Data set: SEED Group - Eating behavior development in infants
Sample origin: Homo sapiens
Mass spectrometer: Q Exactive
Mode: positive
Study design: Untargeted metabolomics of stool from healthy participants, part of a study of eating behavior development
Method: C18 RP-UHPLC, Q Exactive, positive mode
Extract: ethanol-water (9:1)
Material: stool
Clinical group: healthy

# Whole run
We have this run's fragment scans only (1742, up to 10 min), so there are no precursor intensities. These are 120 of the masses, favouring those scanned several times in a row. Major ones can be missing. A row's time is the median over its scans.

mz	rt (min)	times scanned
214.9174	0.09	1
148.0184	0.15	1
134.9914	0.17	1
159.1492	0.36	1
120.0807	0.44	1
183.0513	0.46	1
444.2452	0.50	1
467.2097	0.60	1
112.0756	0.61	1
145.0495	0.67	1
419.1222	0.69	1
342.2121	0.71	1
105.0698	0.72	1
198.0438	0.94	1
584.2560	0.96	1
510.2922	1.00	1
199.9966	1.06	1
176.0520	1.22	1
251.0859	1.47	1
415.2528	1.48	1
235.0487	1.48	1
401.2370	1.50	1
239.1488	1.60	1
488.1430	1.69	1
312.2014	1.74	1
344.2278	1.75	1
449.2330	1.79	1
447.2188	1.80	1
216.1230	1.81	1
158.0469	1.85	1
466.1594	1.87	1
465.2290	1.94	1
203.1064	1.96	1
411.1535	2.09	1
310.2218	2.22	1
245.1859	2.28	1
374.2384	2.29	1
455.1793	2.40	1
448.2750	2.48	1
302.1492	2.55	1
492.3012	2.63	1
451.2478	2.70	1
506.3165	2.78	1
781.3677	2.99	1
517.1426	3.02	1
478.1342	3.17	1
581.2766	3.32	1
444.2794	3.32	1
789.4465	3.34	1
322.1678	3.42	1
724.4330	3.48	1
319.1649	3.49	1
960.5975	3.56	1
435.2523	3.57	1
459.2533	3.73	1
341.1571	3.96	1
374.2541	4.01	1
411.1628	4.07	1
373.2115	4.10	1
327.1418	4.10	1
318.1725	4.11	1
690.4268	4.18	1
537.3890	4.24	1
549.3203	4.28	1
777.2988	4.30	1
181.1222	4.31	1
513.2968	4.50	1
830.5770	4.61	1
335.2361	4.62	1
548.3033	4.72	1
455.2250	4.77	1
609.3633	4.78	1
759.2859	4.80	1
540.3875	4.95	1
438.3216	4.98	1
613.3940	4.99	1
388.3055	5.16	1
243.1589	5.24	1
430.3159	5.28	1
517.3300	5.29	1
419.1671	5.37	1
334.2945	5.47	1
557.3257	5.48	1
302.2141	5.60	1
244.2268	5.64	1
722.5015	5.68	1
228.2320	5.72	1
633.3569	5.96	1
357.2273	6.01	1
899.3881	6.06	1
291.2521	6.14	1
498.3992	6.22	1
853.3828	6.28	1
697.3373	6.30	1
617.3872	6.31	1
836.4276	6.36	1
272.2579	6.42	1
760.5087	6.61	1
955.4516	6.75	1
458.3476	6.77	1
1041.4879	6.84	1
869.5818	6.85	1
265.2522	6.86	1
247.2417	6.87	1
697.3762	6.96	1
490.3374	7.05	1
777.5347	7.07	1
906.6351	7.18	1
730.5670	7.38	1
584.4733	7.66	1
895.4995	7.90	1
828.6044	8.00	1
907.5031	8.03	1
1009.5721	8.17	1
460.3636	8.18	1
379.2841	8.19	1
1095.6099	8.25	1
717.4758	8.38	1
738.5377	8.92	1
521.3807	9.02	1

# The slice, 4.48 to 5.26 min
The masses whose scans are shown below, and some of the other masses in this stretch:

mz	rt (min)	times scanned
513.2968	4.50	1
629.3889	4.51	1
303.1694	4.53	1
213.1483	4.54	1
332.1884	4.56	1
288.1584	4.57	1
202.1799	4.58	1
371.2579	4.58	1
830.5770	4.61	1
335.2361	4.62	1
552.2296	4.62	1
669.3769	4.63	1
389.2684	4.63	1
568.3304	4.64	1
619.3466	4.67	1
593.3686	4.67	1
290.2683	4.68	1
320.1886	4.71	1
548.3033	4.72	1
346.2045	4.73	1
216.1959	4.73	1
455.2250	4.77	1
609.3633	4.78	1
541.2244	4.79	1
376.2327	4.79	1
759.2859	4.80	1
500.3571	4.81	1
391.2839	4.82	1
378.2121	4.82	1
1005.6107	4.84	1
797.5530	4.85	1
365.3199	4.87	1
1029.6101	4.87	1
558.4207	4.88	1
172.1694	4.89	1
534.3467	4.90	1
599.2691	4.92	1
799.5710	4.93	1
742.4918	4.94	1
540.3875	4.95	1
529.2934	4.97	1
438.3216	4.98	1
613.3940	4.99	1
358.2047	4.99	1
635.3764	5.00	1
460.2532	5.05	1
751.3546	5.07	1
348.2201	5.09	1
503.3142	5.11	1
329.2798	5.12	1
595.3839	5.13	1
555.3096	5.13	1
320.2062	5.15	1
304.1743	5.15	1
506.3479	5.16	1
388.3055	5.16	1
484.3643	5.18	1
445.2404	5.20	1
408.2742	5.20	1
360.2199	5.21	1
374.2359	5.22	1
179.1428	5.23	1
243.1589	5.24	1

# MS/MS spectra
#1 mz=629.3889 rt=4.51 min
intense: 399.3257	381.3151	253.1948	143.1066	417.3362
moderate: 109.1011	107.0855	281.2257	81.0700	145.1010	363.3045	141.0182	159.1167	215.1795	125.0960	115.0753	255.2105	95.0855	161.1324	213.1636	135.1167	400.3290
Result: Ion C33H57O11+, likely [M+H]+ of C33H56O11; structure open. Estimated probability 0.92.
Peak formulas, by exact mass: 81.0700 = C6H9+; 95.0855 = C7H11+; 107.0855 = C8H11+; 109.1011 = C8H13+; 115.0753 = C6H11O2+; 125.0960 = C8H13O+; 135.1167 = C10H15+; 141.0182 = C6H5O4+; 143.1066 = C8H15O2+; 145.1010 = C11H13+; 159.1167 = C12H15+; 161.1324 = C12H17+; 213.1636 = C16H21+; 215.1795 = C16H23+; 253.1948 = C19H25+; 255.2105 = C19H27+; 281.2257 = C21H29+; 399.3257 = C27H43O2+; 417.3362 = C27H45O3+

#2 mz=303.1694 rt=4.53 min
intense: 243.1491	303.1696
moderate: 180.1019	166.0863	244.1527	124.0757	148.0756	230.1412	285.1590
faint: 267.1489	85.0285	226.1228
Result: The ion is C17H23N2O3+. Estimated probability 0.99. Likely class: Tetrapyrroles and derivatives.
Peak formulas, by exact mass: 124.0757 = C7H10NO+ loss of C10H13NO2; 148.0756 = C9H10NO+ loss of C8H13NO2; 166.0863 = C9H12NO2+ loss of C8H11NO; 180.1019 = C10H14NO2+ loss of C7H9NO; 243.1491 = C15H19N2O+ loss of C2H4O2; 285.1590 = C17H21N2O2+ loss of H2O; 303.1696 = C17H23N2O3+ (precursor)

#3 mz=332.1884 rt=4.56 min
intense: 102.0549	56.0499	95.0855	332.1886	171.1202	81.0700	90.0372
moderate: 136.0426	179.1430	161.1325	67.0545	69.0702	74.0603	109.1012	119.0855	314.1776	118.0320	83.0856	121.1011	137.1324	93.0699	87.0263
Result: The ion is C16H30NO4S+. Estimated probability 1.00. Likely class: Carboxylic acids and derivatives.
Peak formulas, by exact mass: 56.0499 = C3H6N+; 67.0545 = C5H7+; 69.0702 = C5H9+; 74.0603 = C3H8NO+; 81.0700 = C6H9+; 83.0856 = C6H11+; 87.0263 = C4H7S+; 90.0372 = C3H8NS+; 93.0699 = C7H9+; 95.0855 = C7H11+; 102.0549 = C4H8NO2+; 109.1012 = C8H13+; 118.0320 = C4H8NOS+; 119.0855 = C9H11+; 121.1011 = C9H13+; 136.0426 = C4H10NO2S+ loss of C12H20O2; 137.1324 = C10H17+ loss of C6H13NO4S; 161.1325 = C12H17+; 171.1202 = C10H19S+ loss of C6H11NO4; 179.1430 = C12H19O+ loss of C4H11NO3S; 314.1776 = C16H28NO3S+ loss of H2O; 332.1886 = C16H30NO4S+ (precursor)

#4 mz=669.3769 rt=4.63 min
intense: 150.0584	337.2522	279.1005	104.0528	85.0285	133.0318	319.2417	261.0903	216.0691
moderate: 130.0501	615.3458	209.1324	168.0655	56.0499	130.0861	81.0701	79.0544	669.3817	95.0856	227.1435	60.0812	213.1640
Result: Ion C34H57N2O9S+, likely [M+H]+ of C34H56N2O9S; structure open. Estimated probability 0.98. Likely class: Steroids and steroid derivatives.
Structure candidates for C34H56N2O9S [M+H]+, most likely first: CSCCC(NC(=O)CCC(NC(=O)CCC(C)C1CCC2C3C(O)CC4CC(O)CCC4(C)C3CC(O)C12C)C(=O)O)C(=O)O (in silico) (0.20); none of these (0.80)
Peak formulas, by exact mass: 56.0499 = C3H6N+; 60.0812 = C3H10N+; 79.0544 = C6H7+; 81.0701 = C6H9+; 85.0285 = C4H5O2+; 95.0856 = C7H11+; 104.0528 = C4H10NS+; 130.0501 = C5H8NO3+; 130.0861 = C6H12NO2+; 133.0318 = C5H9O2S+; 150.0584 = C5H12NO2S+; 168.0655 = C8H10NO3+; 213.1640 = C16H21+; 216.0691 = C9H14NO3S+; 227.1435 = C16H19O+; 615.3458 = C34H51N2O6S+ loss of 3 H2O; 669.3817 = C34H57N2O9S+ (precursor)

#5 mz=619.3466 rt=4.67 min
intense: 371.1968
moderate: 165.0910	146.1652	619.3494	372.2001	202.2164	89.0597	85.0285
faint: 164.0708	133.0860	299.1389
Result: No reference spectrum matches. No formula scored well. Small ions: 146.1652 C7H20N3+, 89.0597 C4H9O2+, 85.0285 C4H5O2+.

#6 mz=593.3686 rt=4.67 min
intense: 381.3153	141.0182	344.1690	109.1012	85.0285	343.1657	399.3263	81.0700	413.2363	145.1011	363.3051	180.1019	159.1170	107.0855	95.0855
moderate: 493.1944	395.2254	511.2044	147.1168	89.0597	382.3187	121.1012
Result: The ion is C33H53O9+. Estimated probability 1.00. Likely class: Steroids and steroid derivatives.
Peak formulas, by exact mass: 81.0700 = C6H9+; 85.0285 = C4H5O2+; 95.0855 = C7H11+; 107.0855 = C8H11+; 109.1012 = C8H13+; 121.1012 = C9H13+; 141.0182 = C6H5O4+; 145.1011 = C11H13+; 147.1168 = C11H15+; 159.1170 = C12H15+; 363.3051 = C27H39+; 381.3153 = C27H41O+; 399.3263 = C27H43O2+ loss of C6H10O7

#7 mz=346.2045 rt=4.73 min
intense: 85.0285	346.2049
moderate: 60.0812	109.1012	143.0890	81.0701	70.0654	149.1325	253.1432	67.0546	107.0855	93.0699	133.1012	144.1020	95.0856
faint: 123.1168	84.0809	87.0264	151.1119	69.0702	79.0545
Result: Best ion formula, uncertain: C17H32NO4S+. Estimated probability 0.61.
Peak formulas, by exact mass: 60.0812 = C3H10N+; 67.0546 = C5H7+; 70.0654 = C4H8N+; 81.0701 = C6H9+; 84.0809 = C5H10N+; 85.0285 = C4H5O2+; 87.0264 = C4H7S+; 93.0699 = C7H9+; 95.0856 = C7H11+; 107.0855 = C8H11+; 109.1012 = C8H13+; 123.1168 = C9H15+; 143.0890 = C8H15S+; 144.1020 = C7H14NO2+; 149.1325 = C11H17+ loss of C6H15NO4S; 151.1119 = C10H15O+ loss of C7H17NO3S; 253.1432 = C14H21O4+; 346.2049 = C17H32NO4S+ (precursor)

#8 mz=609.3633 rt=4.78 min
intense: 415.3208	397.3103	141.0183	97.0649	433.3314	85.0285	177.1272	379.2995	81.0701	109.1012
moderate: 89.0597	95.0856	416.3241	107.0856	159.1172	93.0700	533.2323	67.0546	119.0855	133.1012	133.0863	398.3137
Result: The ion is C33H53O10+. Estimated probability 0.95. Likely class: Steroids and steroid derivatives.
Peak formulas, by exact mass: 67.0546 = C5H7+; 81.0701 = C6H9+; 85.0285 = C4H5O2+; 89.0597 = C4H9O2+; 93.0700 = C7H9+; 95.0856 = C7H11+; 97.0649 = C6H9O+; 107.0856 = C8H11+; 109.1012 = C8H13+; 119.0855 = C9H11+; 141.0183 = C6H5O4+; 159.1172 = C12H15+; 177.1272 = C12H17O+; 379.2995 = C27H39O+; 397.3103 = C27H41O2+; 415.3208 = C27H43O3+ loss of C6H10O7; 433.3314 = C27H45O4+ loss of C6H8O6

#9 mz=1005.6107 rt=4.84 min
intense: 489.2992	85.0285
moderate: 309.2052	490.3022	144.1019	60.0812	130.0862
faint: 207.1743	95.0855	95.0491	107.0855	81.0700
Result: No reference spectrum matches. No formula scored well. Small ions: 144.1019 C7H14NO2+, 130.0862 C6H12NO2+, 85.0285 C4H5O2+, 60.0812 C3H10N+. Possible markers: 85.0285 (the acylcarnitine marker).

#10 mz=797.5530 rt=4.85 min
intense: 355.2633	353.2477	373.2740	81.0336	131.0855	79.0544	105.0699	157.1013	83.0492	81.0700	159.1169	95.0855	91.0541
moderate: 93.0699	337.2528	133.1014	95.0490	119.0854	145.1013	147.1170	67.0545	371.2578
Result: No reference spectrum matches. No formula scored well. Small ions: 159.1169 C12H15+, 157.1013 C12H13+, 147.1170 C11H15+, 145.1013 C11H13+, 131.0855 C10H11+, 119.0854 C9H11+, 105.0699 C8H9+, 95.0855 C7H11+, 95.0490 C6H7O+, 93.0699 C7H9+, 91.0541 C7H7+, 83.0492 C5H7O+, 81.0700 C6H9+, 81.0336 C5H5O+, 79.0544 C6H7+, 67.0545 C5H7+. Possible markers: 91.0541 (benzyl or tropylium).

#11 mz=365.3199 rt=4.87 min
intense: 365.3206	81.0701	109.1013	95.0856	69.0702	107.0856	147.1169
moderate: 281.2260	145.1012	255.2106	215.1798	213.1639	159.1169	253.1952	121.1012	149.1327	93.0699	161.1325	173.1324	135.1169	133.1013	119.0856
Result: The ion is C27H41+. Estimated probability 0.99. Likely class: Steroids and steroid derivatives.
Structure candidates for C27H44O2 [M+H-2H2O]+, most likely first: CC(C)=CCCC(C)C1CCC2C3C(O)C=C4CC(O)CCC4(C)C3CCC12C (0.09); cholesta-5,7-dien-3beta,25-diol, CC(CCCC(C)(C)O)C1CCC2C3=CC=C4CC(O)CCC4(C)C3CCC21C (0.04); none of these (0.87)
Peak formulas, by exact mass: 69.0702 = C5H9+; 81.0701 = C6H9+; 93.0699 = C7H9+; 95.0856 = C7H11+; 107.0856 = C8H11+; 109.1013 = C8H13+; 119.0856 = C9H11+; 121.1012 = C9H13+; 135.1169 = C10H15+; 145.1012 = C11H13+; 147.1169 = C11H15+; 149.1327 = C11H17+; 159.1169 = C12H15+; 161.1325 = C12H17+; 173.1324 = C13H17+ loss of C14H24; 213.1639 = C16H21+ loss of C11H20; 215.1798 = C16H23+ loss of C11H18; 253.1952 = C19H25+ loss of C8H16; 255.2106 = C19H27+ loss of C8H14; 281.2260 = C21H29+ loss of C6H12; 365.3206 = C27H41+ (precursor)

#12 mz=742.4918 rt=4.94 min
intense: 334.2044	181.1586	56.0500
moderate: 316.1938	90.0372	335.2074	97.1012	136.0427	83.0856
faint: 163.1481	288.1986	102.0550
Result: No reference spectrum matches. Ranked ion formulas (unconfirmed): C40H72NO9S+, score 0.73. If right, neutral C40H71NO9S, [M+H]+. Assuming C40H72NO9S+: assigned product ions: 334.2044 C16H32NO4S+, 316.1938 C16H30NO3S+, 181.1586 C12H21O+, 136.0427 C4H10NO2S+, 97.1012 C7H13+, 90.0372 C3H8NS+, 83.0856 C6H11+, 56.0500 C3H6N+.

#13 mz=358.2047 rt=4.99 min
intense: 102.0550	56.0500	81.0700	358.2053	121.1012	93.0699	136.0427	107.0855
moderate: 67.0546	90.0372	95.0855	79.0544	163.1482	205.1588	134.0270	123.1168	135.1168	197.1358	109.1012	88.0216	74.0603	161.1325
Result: Best ion formula, uncertain: C18H32NO4S+. Estimated probability 0.63.
Peak formulas, by exact mass: 56.0500 = C3H6N+; 67.0546 = C5H7+; 74.0603 = C3H8NO+; 79.0544 = C6H7+; 81.0700 = C6H9+; 88.0216 = C3H6NS+; 90.0372 = C3H8NS+; 93.0699 = C7H9+; 95.0855 = C7H11+; 102.0550 = C4H8NO2+; 107.0855 = C8H11+; 109.1012 = C8H13+; 121.1012 = C9H13+; 123.1168 = C9H15+; 134.0270 = C4H8NO2S+; 135.1168 = C10H15+; 136.0427 = C4H10NO2S+; 161.1325 = C12H17+ loss of C6H15NO4S; 163.1482 = C12H19+ loss of C6H13NO4S; 197.1358 = C12H21S+ loss of C6H11NO4; 205.1588 = C14H21O+ loss of C4H11NO3S; 358.2053 = C18H32NO4S+ (precursor)

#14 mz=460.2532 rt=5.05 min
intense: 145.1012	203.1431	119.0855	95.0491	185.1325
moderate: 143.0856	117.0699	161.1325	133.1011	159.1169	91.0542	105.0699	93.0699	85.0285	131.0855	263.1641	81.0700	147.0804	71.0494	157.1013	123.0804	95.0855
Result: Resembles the [M+NH4]+ spectrum of a known compound (C=CC1(C)CC(O)C2C(C)C(=O)OC2C1C(C)=COC1OC(CO)C(O)C(O)C1O, m/z 446.2385); the precursor differs by +CH2. (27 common, 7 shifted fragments) So [M+NH4]+ of C22H34O9. The scaffold is a hypothesis.
Peak formulas, by exact mass: 71.0494 = C4H7O+; 81.0700 = C6H9+; 85.0285 = C4H5O2+; 91.0542 = C7H7+; 93.0699 = C7H9+; 95.0491 = C6H7O+; 95.0855 = C7H11+; 105.0699 = C8H9+; 117.0699 = C9H9+; 119.0855 = C9H11+; 123.0804 = C8H11O+; 131.0855 = C10H11+; 143.0856 = C11H11+; 145.1012 = C11H13+; 147.0804 = C10H11O+; 157.1013 = C12H13+; 159.1169 = C12H15+; 161.1325 = C12H17+; 185.1325 = C14H17+; 203.1431 = C14H19O+

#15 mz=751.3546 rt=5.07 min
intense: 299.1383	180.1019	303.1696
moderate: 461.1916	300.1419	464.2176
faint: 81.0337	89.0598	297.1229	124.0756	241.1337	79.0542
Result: Ion C39H51N4O11+, likely [M+H]+ of C39H50N4O11; structure open. Estimated probability 0.91. Likely class: Tetrapyrroles and derivatives.
Structure candidates for C39H50N4O11 [M+H]+, most likely first: C=CC1=C(C)C(=O)NC1=Cc1[nH]c(Cc2[nH]c(CC3NC(=O)C(CC)=C3C)c(C)c2CCC(=O)O)c(CCC(=O)OC2OC(CO)C(O)C(O)C2O)c1C (in silico) (0.11); C=CC1=C(C)C(=Cc2[nH]c(Cc3[nH]c(CC4NC(=O)C(C)=C4CC)c(C)c3CCC(=O)O)c(CCC(=O)OC3OC(CO)C(O)C(O)C3O)c2C)NC1=O (in silico) (0.03); none of these (0.86)
Peak formulas, by exact mass: 81.0337 = C5H5O+; 180.1019 = C10H14NO2+; 299.1383 = C17H19N2O3+; 303.1696 = C17H23N2O3+; 461.1916 = C23H29N2O8+; 464.2176 = C26H30N3O5+

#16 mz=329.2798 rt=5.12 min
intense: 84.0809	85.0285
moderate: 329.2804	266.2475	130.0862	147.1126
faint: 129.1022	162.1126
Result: Ion C18H37N2O3+, likely [M+H]+ of C18H36N2O3; structure open. Estimated probability 0.94. Likely class: Carboxylic acids and derivatives.
Structure candidates for C18H36N2O3 [M+H]+, most likely first: Lauroyl Lysine, CCCCCCCCCCCC(=O)NCCCCC(N)C(=O)O (0.19); Lys-C12:0, CCCCCCCCCCCC(=O)NC(CCCCN)C(=O)O (0.08); none of these (0.73)
Peak formulas, by exact mass: 84.0809 = C5H10N+; 85.0285 = C4H5O2+; 130.0862 = C6H12NO2+ loss of C12H25NO; 147.1126 = C6H15N2O2+ loss of C12H22O; 266.2475 = C17H32NO+ loss of CH5NO2; 329.2804 = C18H37N2O3+ (precursor)

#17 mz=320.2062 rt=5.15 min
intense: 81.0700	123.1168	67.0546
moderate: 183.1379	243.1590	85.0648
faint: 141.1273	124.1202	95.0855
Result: The ion is C15H30NO6+. Estimated probability 1.00.
Peak formulas, by exact mass: 67.0546 = C5H7+; 81.0700 = C6H9+; 85.0648 = C5H9O+; 123.1168 = C9H15+ loss of C6H15NO6; 141.1273 = C9H17O+ loss of C6H13NO5; 183.1379 = C11H19O2+ loss of C4H11NO4; 243.1590 = C13H23O4+ loss of C2H7NO2

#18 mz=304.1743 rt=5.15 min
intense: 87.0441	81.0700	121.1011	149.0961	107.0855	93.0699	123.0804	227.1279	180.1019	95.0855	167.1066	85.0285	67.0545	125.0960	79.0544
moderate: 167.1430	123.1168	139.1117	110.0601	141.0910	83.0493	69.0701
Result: Ion C14H26NO6+, likely [M+NH4]+ of C14H22O6; structure open. Estimated probability 0.92.
Peak formulas, by exact mass: 67.0545 = C5H7+; 69.0701 = C5H9+; 79.0544 = C6H7+; 81.0700 = C6H9+; 83.0493 = C5H7O+; 85.0285 = C4H5O2+; 87.0441 = C4H7O2+; 93.0699 = C7H9+; 95.0855 = C7H11+; 107.0855 = C8H11+ loss of C6H15NO6; 121.1011 = C9H13+ loss of C5H13NO6; 123.0804 = C8H11O+ loss of C6H15NO5; 123.1168 = C9H15+ loss of C5H11NO6; 125.0960 = C8H13O+ loss of C6H13NO5; 139.1117 = C9H15O+ loss of C5H11NO5; 141.0910 = C8H13O2+ loss of C6H13NO4; 149.0961 = C10H13O+; 167.1066 = C10H15O2+ loss of C4H11NO4; 167.1430 = C11H19O+ loss of C3H7NO5; 227.1279 = C12H19O4+ loss of C2H7NO2

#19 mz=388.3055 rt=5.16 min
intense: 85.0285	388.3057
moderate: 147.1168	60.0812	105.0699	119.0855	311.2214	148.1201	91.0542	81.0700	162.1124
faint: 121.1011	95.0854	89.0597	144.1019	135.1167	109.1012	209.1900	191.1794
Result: Lipid: CAR 14:0;O (C21H41NO5, [M+H]+). Only the carbons, unsaturation and extra oxygens of the chain are known.
Peak formulas, by exact mass: 60.0812 = C3H10N+; 81.0700 = C6H9+; 85.0285 = C4H5O2+; 91.0542 = C7H7+; 95.0854 = C7H11+; 105.0699 = C8H9+; 119.0855 = C9H11+; 121.1011 = C9H13+; 135.1167 = C10H15+; 144.1019 = C7H14NO2+; 147.1168 = C11H15+; 162.1124 = C7H16NO3+; 311.2214 = C18H31O4+; 388.3057 = C21H42NO5+ (precursor)

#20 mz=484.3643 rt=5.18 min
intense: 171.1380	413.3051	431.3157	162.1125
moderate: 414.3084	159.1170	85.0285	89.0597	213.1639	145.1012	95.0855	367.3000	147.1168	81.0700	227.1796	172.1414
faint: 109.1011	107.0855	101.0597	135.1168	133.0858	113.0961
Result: The ion is C27H50NO6+. Estimated probability 0.98. Likely class: Steroids and steroid derivatives.
Peak formulas, by exact mass: 81.0700 = C6H9+; 85.0285 = C4H5O2+; 95.0855 = C7H11+; 101.0597 = C5H9O2+; 107.0855 = C8H11+; 109.1011 = C8H13+; 113.0961 = C7H13O+; 135.1168 = C10H15+; 145.1012 = C11H13+; 147.1168 = C11H15+; 159.1170 = C12H15+; 162.1125 = C7H16NO3+; 171.1380 = C10H19O2+; 213.1639 = C16H21+; 227.1796 = C17H23+; 367.3000 = C26H39O+; 413.3051 = C27H41O3+; 431.3157 = C27H43O4+ loss of 2 H2O + NH3

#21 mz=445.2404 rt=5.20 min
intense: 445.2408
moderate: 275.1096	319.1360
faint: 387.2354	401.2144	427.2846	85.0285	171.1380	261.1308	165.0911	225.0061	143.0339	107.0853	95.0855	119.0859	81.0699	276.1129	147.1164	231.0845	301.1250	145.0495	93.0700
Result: Ion C20H38NaO9+, likely [M+Na]+ of C20H38O9; structure open. Estimated probability 0.97. Likely class: Carboxylic acids and derivatives.
Structure candidates for C20H38O9 [M+Na]+, most likely first: CCCCCCCC(=O)OCCOCCOCCOCCOCCOCC(=O)O (0.49); CCCCC(CC)C(=O)OCCOCCOCCOCCOCCOCC(=O)O (0.22); none of these (0.29)
Peak formulas, by exact mass: 81.0699 = C6H9+; 85.0285 = C4H5O2+; 93.0700 = C7H9+; 95.0855 = C7H11+; 107.0853 = C8H11+; 119.0859 = C9H11+; 143.0339 = C6H7O4+; 145.0495 = C6H9O4+; 147.1164 = C11H15+; 165.0911 = C10H13O2+; 171.1380 = C10H19O2+; 231.0845 = C8H16NaO6+; 261.1308 = C10H22NaO6+ loss of C10H16O3; 275.1096 = C10H20NaO7+ loss of C10H18O2; 301.1250 = C12H22NaO7+ loss of C8H16O2; 319.1360 = C12H24NaO8+ loss of C8H14O; 387.2354 = C18H36NaO7+ loss of C2H2O2; 401.2144 = C18H34NaO8+ loss of C2H4O; 445.2408 = C20H38NaO9+ (precursor)

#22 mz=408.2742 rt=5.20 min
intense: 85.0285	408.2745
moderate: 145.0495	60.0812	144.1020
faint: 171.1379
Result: acylcarnitine; CAR 16:4;O; C23H37NO5; [M+H]+.
Peak formulas, by exact mass: 60.0812 = C3H10N+; 85.0285 = C4H5O2+; 144.1020 = C7H14NO2+; 145.0495 = C6H9O4+; 408.2745 = C23H38NO5+ (precursor)

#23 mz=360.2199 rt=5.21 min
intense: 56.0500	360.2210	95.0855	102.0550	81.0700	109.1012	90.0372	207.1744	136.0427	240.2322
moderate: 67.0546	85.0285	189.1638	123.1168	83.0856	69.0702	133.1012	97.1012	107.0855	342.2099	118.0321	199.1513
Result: The ion is C18H34NO4S+. Estimated probability 0.92.
Peak formulas, by exact mass: 56.0500 = C3H6N+; 67.0546 = C5H7+; 69.0702 = C5H9+; 81.0700 = C6H9+; 83.0856 = C6H11+; 85.0285 = C4H5O2+; 90.0372 = C3H8NS+; 95.0855 = C7H11+; 97.1012 = C7H13+; 102.0550 = C4H8NO2+; 107.0855 = C8H11+; 109.1012 = C8H13+; 118.0321 = C4H8NOS+; 123.1168 = C9H15+; 136.0427 = C4H10NO2S+; 189.1638 = C14H21+; 199.1513 = C12H23S+ loss of C6H11NO4; 207.1744 = C14H23O+ loss of C4H11NO3S; 240.2322 = C15H30NO+ loss of C3H4O3S; 342.2099 = C18H32NO3S+ loss of H2O; 360.2210 = C18H34NO4S+ (precursor)

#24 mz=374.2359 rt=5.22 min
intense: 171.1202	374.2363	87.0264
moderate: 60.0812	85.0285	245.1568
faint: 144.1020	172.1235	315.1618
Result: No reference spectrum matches. Ranked ion formulas (unconfirmed): C19H36NO4S+, score 0.89. If right, neutral C19H35NO4S, [M+H]+. Assuming C19H36NO4S+: assigned ions: 315.1618 C16H27O4S+, 245.1568 C13H25O2S+, 171.1202 C10H19S+, 144.1020 C7H14NO2+, 87.0264 C4H7S+, 85.0285 C4H5O2+, 60.0812 C3H10N+.

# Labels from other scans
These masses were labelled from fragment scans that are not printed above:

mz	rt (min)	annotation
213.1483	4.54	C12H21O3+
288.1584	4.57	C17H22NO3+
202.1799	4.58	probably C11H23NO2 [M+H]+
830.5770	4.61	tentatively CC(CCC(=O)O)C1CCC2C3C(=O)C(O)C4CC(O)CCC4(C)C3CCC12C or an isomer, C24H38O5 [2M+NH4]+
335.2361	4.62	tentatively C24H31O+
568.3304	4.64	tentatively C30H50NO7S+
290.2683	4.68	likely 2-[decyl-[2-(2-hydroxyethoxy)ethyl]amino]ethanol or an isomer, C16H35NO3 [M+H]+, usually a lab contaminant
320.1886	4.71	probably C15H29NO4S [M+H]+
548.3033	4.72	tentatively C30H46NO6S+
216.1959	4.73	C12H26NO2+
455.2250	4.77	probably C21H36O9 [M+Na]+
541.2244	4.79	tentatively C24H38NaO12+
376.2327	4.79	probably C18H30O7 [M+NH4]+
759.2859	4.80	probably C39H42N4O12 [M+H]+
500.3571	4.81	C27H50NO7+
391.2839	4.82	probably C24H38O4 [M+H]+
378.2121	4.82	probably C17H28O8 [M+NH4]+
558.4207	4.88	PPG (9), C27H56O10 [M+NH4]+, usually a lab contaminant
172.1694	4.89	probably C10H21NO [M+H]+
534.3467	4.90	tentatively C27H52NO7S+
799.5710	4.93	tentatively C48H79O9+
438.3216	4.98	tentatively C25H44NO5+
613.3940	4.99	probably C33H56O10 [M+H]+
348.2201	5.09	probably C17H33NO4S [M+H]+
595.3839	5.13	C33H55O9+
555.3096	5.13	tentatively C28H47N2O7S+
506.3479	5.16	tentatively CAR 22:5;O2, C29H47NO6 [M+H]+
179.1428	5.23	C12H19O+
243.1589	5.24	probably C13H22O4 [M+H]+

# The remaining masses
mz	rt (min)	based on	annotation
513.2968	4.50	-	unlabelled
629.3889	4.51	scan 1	probably C33H56O11 [M+H]+
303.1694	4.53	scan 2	C17H23N2O3+
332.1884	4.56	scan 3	C16H30NO4S+
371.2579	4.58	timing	probably [M+H-2H2O]+ of the molecule that gives 830.5770 (C24H38O5)
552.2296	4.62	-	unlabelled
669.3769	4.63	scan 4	probably C34H56N2O9S [M+H]+
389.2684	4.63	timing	probably [M+H-H2O]+ of the molecule that gives 830.5770 (C24H38O5)
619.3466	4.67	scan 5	unlabelled
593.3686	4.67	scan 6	C33H53O9+
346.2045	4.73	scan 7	tentatively C17H32NO4S+
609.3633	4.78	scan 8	C33H53O10+
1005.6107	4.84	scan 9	unlabelled
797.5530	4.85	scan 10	unlabelled
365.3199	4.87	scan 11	C27H41+
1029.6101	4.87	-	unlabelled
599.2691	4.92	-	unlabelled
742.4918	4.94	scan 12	unlabelled
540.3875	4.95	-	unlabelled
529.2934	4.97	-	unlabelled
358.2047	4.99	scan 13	tentatively C18H32NO4S+
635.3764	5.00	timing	probably [M+Na]+ of the molecule that gives 613.3940 (C33H56O10)
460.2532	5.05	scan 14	probably C22H34O9 [M+NH4]+
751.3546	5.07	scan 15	probably C39H50N4O11 [M+H]+
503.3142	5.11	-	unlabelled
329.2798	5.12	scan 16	probably C18H36N2O3 [M+H]+
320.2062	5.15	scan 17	C15H30NO6+
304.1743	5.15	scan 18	probably C14H22O6 [M+NH4]+
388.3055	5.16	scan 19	CAR 14:0;O, C21H41NO5 [M+H]+
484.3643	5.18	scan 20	C27H50NO6+
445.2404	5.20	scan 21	probably C20H38O9 [M+Na]+
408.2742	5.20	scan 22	CAR 16:4;O, C23H37NO5 [M+H]+
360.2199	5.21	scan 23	C18H34NO4S+
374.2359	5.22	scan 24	unlabelled

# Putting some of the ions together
- At 4.61 min, 3 masses probably come from one molecule, tentatively CC(CCC(=O)O)C1CCC2C3C(=O)C(O)C4CC(O)CCC4(C)C3CCC12C or an isomer (C24H38O5): 830.5770 [2M+NH4]+, 389.2684 [M+H-H2O]+ and 371.2579 [M+H-2H2O]+.
- At 4.99 min, 2 masses probably come from one molecule, C33H56O10: 613.3940 [M+H]+ and 635.3764 [M+Na]+.